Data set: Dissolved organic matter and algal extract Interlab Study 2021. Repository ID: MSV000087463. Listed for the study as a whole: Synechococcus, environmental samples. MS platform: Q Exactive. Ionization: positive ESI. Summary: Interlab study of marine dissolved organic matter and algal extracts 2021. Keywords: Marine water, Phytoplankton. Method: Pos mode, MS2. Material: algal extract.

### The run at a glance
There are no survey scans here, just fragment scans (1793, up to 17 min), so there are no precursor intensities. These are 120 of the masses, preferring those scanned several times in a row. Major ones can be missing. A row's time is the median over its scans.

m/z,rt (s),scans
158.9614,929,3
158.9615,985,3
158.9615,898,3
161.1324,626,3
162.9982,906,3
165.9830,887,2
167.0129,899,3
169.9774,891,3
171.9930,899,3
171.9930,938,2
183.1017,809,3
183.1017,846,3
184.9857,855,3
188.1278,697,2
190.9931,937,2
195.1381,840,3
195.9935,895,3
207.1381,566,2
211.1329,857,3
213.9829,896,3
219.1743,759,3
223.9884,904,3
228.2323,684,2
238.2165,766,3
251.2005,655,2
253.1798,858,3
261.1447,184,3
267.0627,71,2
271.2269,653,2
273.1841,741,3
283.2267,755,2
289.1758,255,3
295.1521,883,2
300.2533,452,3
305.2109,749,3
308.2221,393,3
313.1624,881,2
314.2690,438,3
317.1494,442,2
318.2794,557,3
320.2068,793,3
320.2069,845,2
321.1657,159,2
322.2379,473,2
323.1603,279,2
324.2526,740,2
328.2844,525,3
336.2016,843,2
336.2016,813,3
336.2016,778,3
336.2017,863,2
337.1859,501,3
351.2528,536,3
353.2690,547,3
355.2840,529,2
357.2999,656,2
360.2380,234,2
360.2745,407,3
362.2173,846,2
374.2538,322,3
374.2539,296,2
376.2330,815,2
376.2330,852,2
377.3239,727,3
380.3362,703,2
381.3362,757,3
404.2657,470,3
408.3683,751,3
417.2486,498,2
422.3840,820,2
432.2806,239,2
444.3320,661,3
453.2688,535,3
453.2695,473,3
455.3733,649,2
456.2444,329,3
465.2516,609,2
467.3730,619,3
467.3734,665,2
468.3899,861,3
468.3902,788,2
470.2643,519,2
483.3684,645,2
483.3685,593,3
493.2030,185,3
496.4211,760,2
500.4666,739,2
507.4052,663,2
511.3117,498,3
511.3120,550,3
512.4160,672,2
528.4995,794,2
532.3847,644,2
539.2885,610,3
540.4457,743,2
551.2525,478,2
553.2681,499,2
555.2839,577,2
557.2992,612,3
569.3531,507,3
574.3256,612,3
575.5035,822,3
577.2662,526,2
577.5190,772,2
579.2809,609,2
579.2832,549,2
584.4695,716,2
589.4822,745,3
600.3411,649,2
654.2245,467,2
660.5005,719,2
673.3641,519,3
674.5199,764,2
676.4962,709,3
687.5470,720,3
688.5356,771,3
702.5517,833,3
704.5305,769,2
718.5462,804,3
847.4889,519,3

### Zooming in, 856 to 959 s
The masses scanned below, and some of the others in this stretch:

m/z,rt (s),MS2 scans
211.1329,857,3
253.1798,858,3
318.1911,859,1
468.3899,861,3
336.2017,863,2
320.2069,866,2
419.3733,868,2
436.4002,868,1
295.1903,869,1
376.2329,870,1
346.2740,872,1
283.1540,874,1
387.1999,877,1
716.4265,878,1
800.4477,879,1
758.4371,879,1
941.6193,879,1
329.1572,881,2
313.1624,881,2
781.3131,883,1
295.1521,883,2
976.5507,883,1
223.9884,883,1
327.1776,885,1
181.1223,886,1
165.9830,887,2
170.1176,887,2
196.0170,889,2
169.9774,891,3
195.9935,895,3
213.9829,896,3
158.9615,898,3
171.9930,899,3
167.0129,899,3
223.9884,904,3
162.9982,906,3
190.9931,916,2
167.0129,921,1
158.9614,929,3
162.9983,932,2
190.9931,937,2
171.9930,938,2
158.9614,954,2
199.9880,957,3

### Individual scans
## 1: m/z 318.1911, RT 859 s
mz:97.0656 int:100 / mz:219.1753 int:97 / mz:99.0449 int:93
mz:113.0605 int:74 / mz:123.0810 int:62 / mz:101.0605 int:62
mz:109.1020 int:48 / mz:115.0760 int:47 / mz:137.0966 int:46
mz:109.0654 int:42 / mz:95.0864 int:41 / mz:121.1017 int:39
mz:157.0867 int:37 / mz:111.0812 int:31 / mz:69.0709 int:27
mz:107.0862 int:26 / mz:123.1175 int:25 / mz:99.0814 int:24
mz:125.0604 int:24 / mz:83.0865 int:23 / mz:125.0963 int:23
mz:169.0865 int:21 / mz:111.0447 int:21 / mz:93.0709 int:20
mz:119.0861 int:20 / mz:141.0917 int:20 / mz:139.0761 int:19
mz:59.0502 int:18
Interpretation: Ion C15H28NO6+, likely [M+NH4]+ of C15H24O6; structure open.
Assigned peaks: 59.0502 C3H7O+; 69.0709 C5H9+; 83.0865 C6H11+; 93.0709 C7H9+; 95.0864 C7H11+; 97.0656 C6H9O+; 99.0449 C5H7O2+; 99.0814 C6H11O+; 101.0605 C5H9O2+; 107.0862 C8H11+; 109.0654 C7H9O+; 109.1020 C8H13+; 111.0447 C6H7O2+; 111.0812 C7H11O+; 113.0605 C6H9O2+; 115.0760 C6H11O2+; 119.0861 C9H11+; 125.0604 C7H9O2+; 139.0761 C8H11O2+; 141.0917 C8H13O2+; 157.0867 C8H13O3+; 169.0865 C9H13O3+

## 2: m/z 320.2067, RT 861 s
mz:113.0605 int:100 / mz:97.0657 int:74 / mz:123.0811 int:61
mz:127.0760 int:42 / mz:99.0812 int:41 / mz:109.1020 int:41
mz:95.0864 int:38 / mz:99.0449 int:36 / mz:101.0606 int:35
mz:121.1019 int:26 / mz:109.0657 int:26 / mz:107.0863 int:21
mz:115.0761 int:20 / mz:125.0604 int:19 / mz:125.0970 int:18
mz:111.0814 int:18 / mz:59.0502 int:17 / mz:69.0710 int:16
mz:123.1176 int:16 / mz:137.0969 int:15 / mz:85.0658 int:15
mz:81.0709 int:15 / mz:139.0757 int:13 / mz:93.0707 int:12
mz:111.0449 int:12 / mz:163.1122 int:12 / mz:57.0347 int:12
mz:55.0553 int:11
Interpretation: Ion C15H30NO6+, likely [M+NH4]+ of C15H26O6; structure open.
Candidates for C15H26O6 [M+NH4]+, with the chance of each: CC1(C)OCC(C2OC(C)(C)OC2C2COC(C)(C)O2)O1 (0.12); other (0.88)
Assigned peaks: 55.0553 C4H7+; 57.0347 C3H5O+; 59.0502 C3H7O+; 69.0710 C5H9+; 81.0709 C6H9+; 85.0658 C5H9O+; 93.0707 C7H9+; 95.0864 C7H11+; 97.0657 C6H9O+; 99.0449 C5H7O2+; 99.0812 C6H11O+; 101.0606 C5H9O2+; 107.0863 C8H11+; 109.0657 C7H9O+; 109.1020 C8H13+; 111.0449 C6H7O2+; 111.0814 C7H11O+; 113.0605 C6H9O2+; 115.0761 C6H11O2+; 125.0604 C7H9O2+; 127.0760 C7H11O2+; 139.0757 C8H11O2+; 163.1122 C11H15O+

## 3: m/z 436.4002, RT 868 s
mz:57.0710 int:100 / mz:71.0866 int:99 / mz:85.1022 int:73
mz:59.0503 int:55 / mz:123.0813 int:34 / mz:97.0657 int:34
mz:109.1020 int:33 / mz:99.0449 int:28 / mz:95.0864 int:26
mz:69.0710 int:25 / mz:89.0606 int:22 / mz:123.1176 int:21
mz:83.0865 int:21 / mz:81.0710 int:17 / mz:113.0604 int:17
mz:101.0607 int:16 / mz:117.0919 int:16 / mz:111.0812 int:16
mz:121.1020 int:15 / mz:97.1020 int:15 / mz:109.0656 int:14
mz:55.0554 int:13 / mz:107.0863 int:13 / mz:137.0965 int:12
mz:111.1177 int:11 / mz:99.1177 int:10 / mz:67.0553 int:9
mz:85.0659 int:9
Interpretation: By mass alone: 117.0919 C6H13O2+, 113.0604 C6H9O2+, 111.1177 C8H15+, 111.0812 C7H11O+, 109.1020 C8H13+, 109.0656 C7H9O+, 107.0863 C8H11+, 101.0607 C5H9O2+, 99.1177 C7H15+, 99.0449 C5H7O2+, 97.1020 C7H13+, 97.0657 C6H9O+, 95.0864 C7H11+, 89.0606 C4H9O2+, 85.1022 C6H13+, 85.0659 C5H9O+, 83.0865 C6H11+, 81.0710 C6H9+, 71.0866 C5H11+, 69.0710 C5H9+, 67.0553 C5H7+. Commonly read as 89.0606 (polyethylene glycol unit), though other structures fit. No confident formula. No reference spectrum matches.

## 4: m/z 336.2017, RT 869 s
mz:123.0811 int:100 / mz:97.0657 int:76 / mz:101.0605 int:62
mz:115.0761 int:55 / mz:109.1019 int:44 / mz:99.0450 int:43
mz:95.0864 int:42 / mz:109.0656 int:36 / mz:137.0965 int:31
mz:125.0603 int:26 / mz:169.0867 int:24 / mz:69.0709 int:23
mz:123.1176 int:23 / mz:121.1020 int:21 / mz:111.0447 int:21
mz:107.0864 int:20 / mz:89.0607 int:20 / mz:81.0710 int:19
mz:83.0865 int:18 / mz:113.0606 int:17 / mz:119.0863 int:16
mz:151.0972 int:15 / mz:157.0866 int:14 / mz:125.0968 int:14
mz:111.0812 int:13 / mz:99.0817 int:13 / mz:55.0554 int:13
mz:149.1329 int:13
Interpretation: Ion C15H30NO7+, likely [M+NH4]+ of C15H26O7; structure open.
Assigned peaks: 55.0554 C4H7+; 69.0709 C5H9+; 81.0710 C6H9+; 83.0865 C6H11+; 89.0607 C4H9O2+; 95.0864 C7H11+; 97.0657 C6H9O+; 99.0450 C5H7O2+; 99.0817 C6H11O+; 101.0605 C5H9O2+; 107.0864 C8H11+; 109.0656 C7H9O+; 109.1019 C8H13+; 111.0447 C6H7O2+; 111.0812 C7H11O+; 113.0606 C6H9O2+; 115.0761 C6H11O2+; 119.0863 C9H11+; 125.0603 C7H9O2+; 149.1329 C11H17+; 151.0972 C6H15O4+; 157.0866 C8H13O3+; 169.0867 C9H13O3+

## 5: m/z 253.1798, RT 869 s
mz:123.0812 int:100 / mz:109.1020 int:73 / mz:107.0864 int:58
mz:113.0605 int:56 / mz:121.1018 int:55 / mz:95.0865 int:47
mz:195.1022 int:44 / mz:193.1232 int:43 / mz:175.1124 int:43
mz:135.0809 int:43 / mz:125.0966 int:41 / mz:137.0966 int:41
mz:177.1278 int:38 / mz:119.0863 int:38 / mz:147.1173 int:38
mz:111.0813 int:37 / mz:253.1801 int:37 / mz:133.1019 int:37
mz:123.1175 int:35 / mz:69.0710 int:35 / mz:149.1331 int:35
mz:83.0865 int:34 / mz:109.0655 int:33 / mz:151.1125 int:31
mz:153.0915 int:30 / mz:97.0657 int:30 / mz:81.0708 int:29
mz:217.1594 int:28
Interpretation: Ion C15H25O3+, likely [M+H]+ of C15H24O3; structure open.
Assigned peaks: 69.0710 C5H9+; 81.0708 C6H9+; 83.0865 C6H11+; 95.0865 C7H11+; 97.0657 C6H9O+; 107.0864 C8H11+; 109.0655 C7H9O+; 109.1020 C8H13+; 111.0813 C7H11O+; 113.0605 C6H9O2+; 119.0863 C9H11+; 135.0809 C9H11O+; 147.1173 C11H15+; 149.1331 C11H17+; 151.1125 C10H15O+; 153.0915 C9H13O2+; 175.1124 C12H15O+; 177.1278 C12H17O+ (loss of C3H8O2); 193.1232 C12H17O2+ (loss of C3H8O); 195.1022 C11H15O3+ (loss of C4H10); 217.1594 C15H21O+ (loss of 2 H2O); 253.1801 precursor

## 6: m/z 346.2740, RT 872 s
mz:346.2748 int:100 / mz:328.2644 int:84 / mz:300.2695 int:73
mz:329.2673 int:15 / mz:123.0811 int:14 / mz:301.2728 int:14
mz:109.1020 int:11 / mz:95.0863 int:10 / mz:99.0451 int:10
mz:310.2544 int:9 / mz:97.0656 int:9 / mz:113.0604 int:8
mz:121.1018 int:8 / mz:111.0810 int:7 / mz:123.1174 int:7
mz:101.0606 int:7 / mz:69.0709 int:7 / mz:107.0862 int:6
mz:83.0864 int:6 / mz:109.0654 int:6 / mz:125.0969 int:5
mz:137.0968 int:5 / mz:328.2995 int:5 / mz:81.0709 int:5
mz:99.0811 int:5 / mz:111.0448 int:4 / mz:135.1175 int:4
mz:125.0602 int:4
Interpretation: The ion is C22H36NO2+.
Assigned peaks: 69.0709 C5H9+; 81.0709 C6H9+; 83.0864 C6H11+; 95.0863 C7H11+; 97.0656 C6H9O+; 99.0451 C5H7O2+; 99.0811 C6H11O+; 101.0606 C5H9O2+; 107.0862 C8H11+; 109.0654 C7H9O+; 109.1020 C8H13+; 111.0448 C6H7O2+; 111.0810 C7H11O+; 113.0604 C6H9O2+; 125.0602 C7H9O2+; 300.2695 C21H34N+ (loss of CH2O2); 310.2544 C22H32N+ (loss of 2 H2O); 328.2644 C22H34NO+ (loss of H2O); 346.2748 precursor

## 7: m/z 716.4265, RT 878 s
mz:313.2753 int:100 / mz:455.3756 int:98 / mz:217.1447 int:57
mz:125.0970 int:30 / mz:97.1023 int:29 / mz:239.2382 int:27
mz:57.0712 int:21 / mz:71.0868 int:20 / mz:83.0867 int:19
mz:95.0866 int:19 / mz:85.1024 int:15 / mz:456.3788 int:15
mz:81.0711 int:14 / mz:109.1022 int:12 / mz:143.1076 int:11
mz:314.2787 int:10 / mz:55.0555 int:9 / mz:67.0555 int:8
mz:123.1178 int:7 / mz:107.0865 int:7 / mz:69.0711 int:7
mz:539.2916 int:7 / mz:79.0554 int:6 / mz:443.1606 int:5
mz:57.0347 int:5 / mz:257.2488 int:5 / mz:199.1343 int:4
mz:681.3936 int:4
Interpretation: By mass alone: 143.1076 C8H15O2+, 109.1022 C8H13+, 107.0865 C8H11+, 97.1023 C7H13+, 95.0866 C7H11+, 85.1024 C6H13+, 83.0867 C6H11+, 81.0711 C6H9+, 79.0554 C6H7+. No confident formula. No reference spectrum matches.

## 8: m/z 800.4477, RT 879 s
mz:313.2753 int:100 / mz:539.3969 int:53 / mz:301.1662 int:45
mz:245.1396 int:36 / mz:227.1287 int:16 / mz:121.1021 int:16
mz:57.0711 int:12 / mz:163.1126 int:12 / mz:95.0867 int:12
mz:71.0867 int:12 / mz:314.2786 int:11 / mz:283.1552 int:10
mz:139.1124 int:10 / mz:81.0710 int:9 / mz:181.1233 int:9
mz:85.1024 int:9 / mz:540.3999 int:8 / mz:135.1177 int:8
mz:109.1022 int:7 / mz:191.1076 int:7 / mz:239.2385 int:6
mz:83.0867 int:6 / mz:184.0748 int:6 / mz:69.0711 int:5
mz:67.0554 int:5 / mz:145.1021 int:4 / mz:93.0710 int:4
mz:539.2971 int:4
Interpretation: A weak lead: SQDG 28:2;O3, C37H66O15S, [M+NH4]+.
Assigned peaks: 57.0711 C4H9+; 67.0554 C5H7+; 69.0711 C5H9+; 71.0867 C5H11+; 81.0710 C6H9+; 83.0867 C6H11+; 85.1024 C6H13+; 93.0710 C7H9+; 95.0867 C7H11+; 109.1022 C8H13+; 139.1124 C9H15O+; 145.1021 C11H13+; 163.1126 C11H15O+; 181.1233 C11H17O2+; 191.1076 C12H15O2+; 227.1287 C12H19O4+; 239.2385 C16H31O+; 245.1396 C12H21O5+; 283.1552 C15H23O5+; 301.1662 C15H25O6+; 313.2753 C19H37O3+

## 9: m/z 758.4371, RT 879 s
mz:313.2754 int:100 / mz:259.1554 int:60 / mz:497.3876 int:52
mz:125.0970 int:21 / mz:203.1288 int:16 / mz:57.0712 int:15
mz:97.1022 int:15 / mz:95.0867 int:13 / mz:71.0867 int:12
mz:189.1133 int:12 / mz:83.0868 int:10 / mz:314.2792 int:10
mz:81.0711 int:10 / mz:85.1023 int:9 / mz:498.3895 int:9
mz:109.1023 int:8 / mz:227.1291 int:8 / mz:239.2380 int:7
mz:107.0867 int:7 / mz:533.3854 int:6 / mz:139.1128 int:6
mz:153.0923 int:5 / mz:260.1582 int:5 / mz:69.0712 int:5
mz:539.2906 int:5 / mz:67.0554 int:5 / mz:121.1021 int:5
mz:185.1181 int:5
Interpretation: Ion C35H68NO14S+, likely [M+NH4]+ of C35H64O14S; structure open. Class: Glycerolipids.
Assigned peaks: 57.0712 C4H9+; 67.0554 C5H7+; 69.0712 C5H9+; 71.0867 C5H11+; 81.0711 C6H9+; 83.0868 C6H11+; 85.1023 C6H13+; 95.0867 C7H11+; 97.1022 C7H13+; 107.0867 C8H11+; 109.1023 C8H13+; 139.1128 C9H15O+; 153.0923 C9H13O2+; 185.1181 C10H17O3+; 189.1133 C9H17O4+; 203.1288 C10H19O4+; 227.1291 C12H19O4+; 239.2380 C16H31O+; 259.1554 C13H23O5+; 313.2754 C19H37O3+; 497.3876 C29H53O6+; 533.3854 C32H53O6+; 539.2906 C25H47O10S+

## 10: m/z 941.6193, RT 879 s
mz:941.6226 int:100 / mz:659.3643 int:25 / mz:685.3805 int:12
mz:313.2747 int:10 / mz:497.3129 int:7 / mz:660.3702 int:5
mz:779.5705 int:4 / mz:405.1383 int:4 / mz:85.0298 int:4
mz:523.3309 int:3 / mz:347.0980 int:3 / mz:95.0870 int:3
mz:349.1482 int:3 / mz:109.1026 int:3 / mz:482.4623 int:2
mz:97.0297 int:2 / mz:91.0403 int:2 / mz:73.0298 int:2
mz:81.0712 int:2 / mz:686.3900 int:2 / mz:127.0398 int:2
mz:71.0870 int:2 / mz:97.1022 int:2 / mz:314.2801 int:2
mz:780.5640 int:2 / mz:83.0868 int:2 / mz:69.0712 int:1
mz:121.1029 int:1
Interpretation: Precursor loses C6H10O5 to 779.5705. By mass alone: 127.0398 C6H7O3+, 109.1026 C8H13+, 97.1022 C7H13+, 97.0297 C5H5O2+, 91.0403 C3H7O3+, 83.0868 C6H11+. No confident formula. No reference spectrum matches.

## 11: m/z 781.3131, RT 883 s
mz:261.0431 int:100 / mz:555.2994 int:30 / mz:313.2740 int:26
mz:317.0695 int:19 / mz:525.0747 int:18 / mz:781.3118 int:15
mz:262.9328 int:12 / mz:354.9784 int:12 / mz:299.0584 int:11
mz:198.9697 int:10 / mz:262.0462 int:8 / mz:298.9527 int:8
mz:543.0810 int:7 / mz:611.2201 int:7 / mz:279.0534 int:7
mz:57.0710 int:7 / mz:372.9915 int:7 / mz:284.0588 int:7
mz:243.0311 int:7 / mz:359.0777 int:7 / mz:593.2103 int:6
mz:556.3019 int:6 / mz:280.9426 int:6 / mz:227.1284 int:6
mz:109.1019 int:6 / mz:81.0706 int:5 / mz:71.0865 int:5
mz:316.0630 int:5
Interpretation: By mass alone: 109.1019 C8H13+, 81.0706 C6H9+, 71.0865 C5H11+. No confident formula. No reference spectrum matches.

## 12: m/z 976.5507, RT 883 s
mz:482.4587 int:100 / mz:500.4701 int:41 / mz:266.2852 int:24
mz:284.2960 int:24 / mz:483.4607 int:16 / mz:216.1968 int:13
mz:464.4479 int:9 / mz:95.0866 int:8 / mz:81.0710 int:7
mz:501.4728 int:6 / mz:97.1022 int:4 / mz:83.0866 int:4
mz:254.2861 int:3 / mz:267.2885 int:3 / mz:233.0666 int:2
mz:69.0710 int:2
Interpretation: By mass alone: 95.0866 C7H11+, 81.0710 C6H9+. No confident formula. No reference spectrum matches.

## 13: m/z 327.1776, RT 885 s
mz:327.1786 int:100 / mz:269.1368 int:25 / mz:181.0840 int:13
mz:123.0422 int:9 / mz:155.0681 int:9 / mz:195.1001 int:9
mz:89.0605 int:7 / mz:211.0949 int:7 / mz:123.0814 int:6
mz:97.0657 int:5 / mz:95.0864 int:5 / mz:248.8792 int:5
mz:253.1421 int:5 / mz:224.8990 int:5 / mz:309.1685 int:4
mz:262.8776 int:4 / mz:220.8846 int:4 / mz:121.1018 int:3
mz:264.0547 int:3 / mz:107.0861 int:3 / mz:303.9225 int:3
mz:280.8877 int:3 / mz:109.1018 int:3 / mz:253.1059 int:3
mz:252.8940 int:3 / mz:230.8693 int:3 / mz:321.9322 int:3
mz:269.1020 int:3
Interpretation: Ion C15H28NaO6+, likely [M+Na]+ of C15H28O6; structure open.
Assigned peaks: 89.0605 C4H9O2+; 95.0864 C7H11+; 97.0657 C6H9O+; 107.0861 C8H11+; 109.1018 C8H13+; 123.0422 C5H8NaO2+; 155.0681 C6H12NaO3+; 181.0840 C8H14NaO3+; 195.1001 C9H16NaO3+; 211.0949 C9H16NaO4+; 253.1059 C11H18NaO5+ (loss of C4H10O); 253.1421 C12H22NaO4+ (loss of C3H6O2); 269.1020 C11H18NaO6+ (loss of C4H10); 269.1368 C12H22NaO5+ (loss of C3H6O); 309.1685 C15H26NaO5+ (loss of H2O); 327.1786 precursor

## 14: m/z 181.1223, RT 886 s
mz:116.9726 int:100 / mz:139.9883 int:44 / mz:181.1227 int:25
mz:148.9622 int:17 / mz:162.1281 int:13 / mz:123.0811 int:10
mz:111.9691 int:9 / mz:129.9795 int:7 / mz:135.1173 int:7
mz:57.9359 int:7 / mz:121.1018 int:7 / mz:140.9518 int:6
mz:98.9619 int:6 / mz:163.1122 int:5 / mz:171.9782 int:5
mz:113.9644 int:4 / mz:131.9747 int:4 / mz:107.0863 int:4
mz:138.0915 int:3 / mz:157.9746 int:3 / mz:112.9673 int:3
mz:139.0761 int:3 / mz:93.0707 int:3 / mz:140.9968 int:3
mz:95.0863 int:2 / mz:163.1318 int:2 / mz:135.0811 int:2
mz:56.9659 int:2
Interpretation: Tentative composition C11H17O2+. The call may need more than this one scan. Some main peaks are unassigned, so the spectrum may be mixed.

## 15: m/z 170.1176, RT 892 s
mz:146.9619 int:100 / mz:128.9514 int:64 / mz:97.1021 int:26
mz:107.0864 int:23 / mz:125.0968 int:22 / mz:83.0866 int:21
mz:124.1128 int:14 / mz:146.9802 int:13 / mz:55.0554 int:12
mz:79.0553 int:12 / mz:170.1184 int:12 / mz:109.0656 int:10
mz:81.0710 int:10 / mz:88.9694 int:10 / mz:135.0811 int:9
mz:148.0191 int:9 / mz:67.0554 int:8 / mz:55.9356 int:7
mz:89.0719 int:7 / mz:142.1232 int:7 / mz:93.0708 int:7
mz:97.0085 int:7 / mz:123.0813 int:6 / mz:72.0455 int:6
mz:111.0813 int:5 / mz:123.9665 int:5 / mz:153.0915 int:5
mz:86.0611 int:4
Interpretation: The ion is C9H16NO2+. Some main peaks are unassigned, so the spectrum may be mixed.

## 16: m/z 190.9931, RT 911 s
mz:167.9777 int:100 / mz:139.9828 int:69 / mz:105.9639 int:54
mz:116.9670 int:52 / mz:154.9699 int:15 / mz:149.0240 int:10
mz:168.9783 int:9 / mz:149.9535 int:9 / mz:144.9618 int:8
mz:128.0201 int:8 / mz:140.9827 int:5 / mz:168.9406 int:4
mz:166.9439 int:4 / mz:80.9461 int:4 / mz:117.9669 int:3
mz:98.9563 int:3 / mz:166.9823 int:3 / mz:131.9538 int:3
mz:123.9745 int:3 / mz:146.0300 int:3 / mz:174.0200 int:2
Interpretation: Likely inorganic or metal-containing ion.

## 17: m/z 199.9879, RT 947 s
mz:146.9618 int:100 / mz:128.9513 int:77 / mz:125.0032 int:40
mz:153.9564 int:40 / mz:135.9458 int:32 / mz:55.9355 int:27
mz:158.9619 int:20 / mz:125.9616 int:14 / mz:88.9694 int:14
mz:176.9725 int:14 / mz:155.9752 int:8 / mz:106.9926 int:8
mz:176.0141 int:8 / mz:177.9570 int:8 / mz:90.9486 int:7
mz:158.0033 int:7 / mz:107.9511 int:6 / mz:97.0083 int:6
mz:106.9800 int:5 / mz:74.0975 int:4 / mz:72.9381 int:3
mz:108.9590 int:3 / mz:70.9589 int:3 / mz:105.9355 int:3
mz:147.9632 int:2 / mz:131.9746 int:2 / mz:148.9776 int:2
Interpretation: Likely inorganic or metal-containing ion.

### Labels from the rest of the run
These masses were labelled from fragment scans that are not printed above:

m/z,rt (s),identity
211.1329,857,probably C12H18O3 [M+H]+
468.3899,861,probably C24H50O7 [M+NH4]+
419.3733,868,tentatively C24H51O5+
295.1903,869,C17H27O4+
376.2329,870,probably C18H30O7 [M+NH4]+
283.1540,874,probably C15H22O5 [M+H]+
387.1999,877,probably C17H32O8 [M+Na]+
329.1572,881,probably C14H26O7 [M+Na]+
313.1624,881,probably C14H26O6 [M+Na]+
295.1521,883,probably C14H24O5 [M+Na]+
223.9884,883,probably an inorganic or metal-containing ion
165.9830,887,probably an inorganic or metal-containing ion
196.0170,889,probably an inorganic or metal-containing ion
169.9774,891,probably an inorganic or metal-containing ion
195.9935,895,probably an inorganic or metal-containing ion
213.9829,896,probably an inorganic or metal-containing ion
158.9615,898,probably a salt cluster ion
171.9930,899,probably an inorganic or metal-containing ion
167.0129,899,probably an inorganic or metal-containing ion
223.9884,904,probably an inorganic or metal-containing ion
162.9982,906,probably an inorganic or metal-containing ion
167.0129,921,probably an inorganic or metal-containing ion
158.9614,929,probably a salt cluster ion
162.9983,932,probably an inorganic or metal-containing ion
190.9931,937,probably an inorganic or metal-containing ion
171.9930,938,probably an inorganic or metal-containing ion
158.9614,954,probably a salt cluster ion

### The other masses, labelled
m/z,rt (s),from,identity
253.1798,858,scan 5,probably C15H24O3 [M+H]+
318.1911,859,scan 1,probably C15H24O6 [M+NH4]+
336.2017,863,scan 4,probably C15H26O7 [M+NH4]+
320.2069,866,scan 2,probably C15H26O6 [M+NH4]+
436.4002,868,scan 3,unassigned
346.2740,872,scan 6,C22H36NO2+
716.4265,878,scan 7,unassigned
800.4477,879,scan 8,"tentatively SQDG 28:2;O3, C37H66O15S [M+NH4]+"
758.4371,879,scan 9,probably C35H64O14S [M+NH4]+
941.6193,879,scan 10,unassigned
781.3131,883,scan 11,unassigned
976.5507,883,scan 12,unassigned
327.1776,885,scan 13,probably C15H28O6 [M+Na]+
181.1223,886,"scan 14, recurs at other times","tentatively C11H17O2+ (the spectrum may be mixed) (perhaps background, or a peak's tail)"
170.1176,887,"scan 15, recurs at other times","probably C9H16NO2+ (the spectrum may be mixed) (perhaps background, or a peak's tail)"
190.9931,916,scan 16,probably an inorganic or metal-containing ion
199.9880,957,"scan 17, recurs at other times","probably an inorganic or metal-containing ion (perhaps background, or a peak's tail)"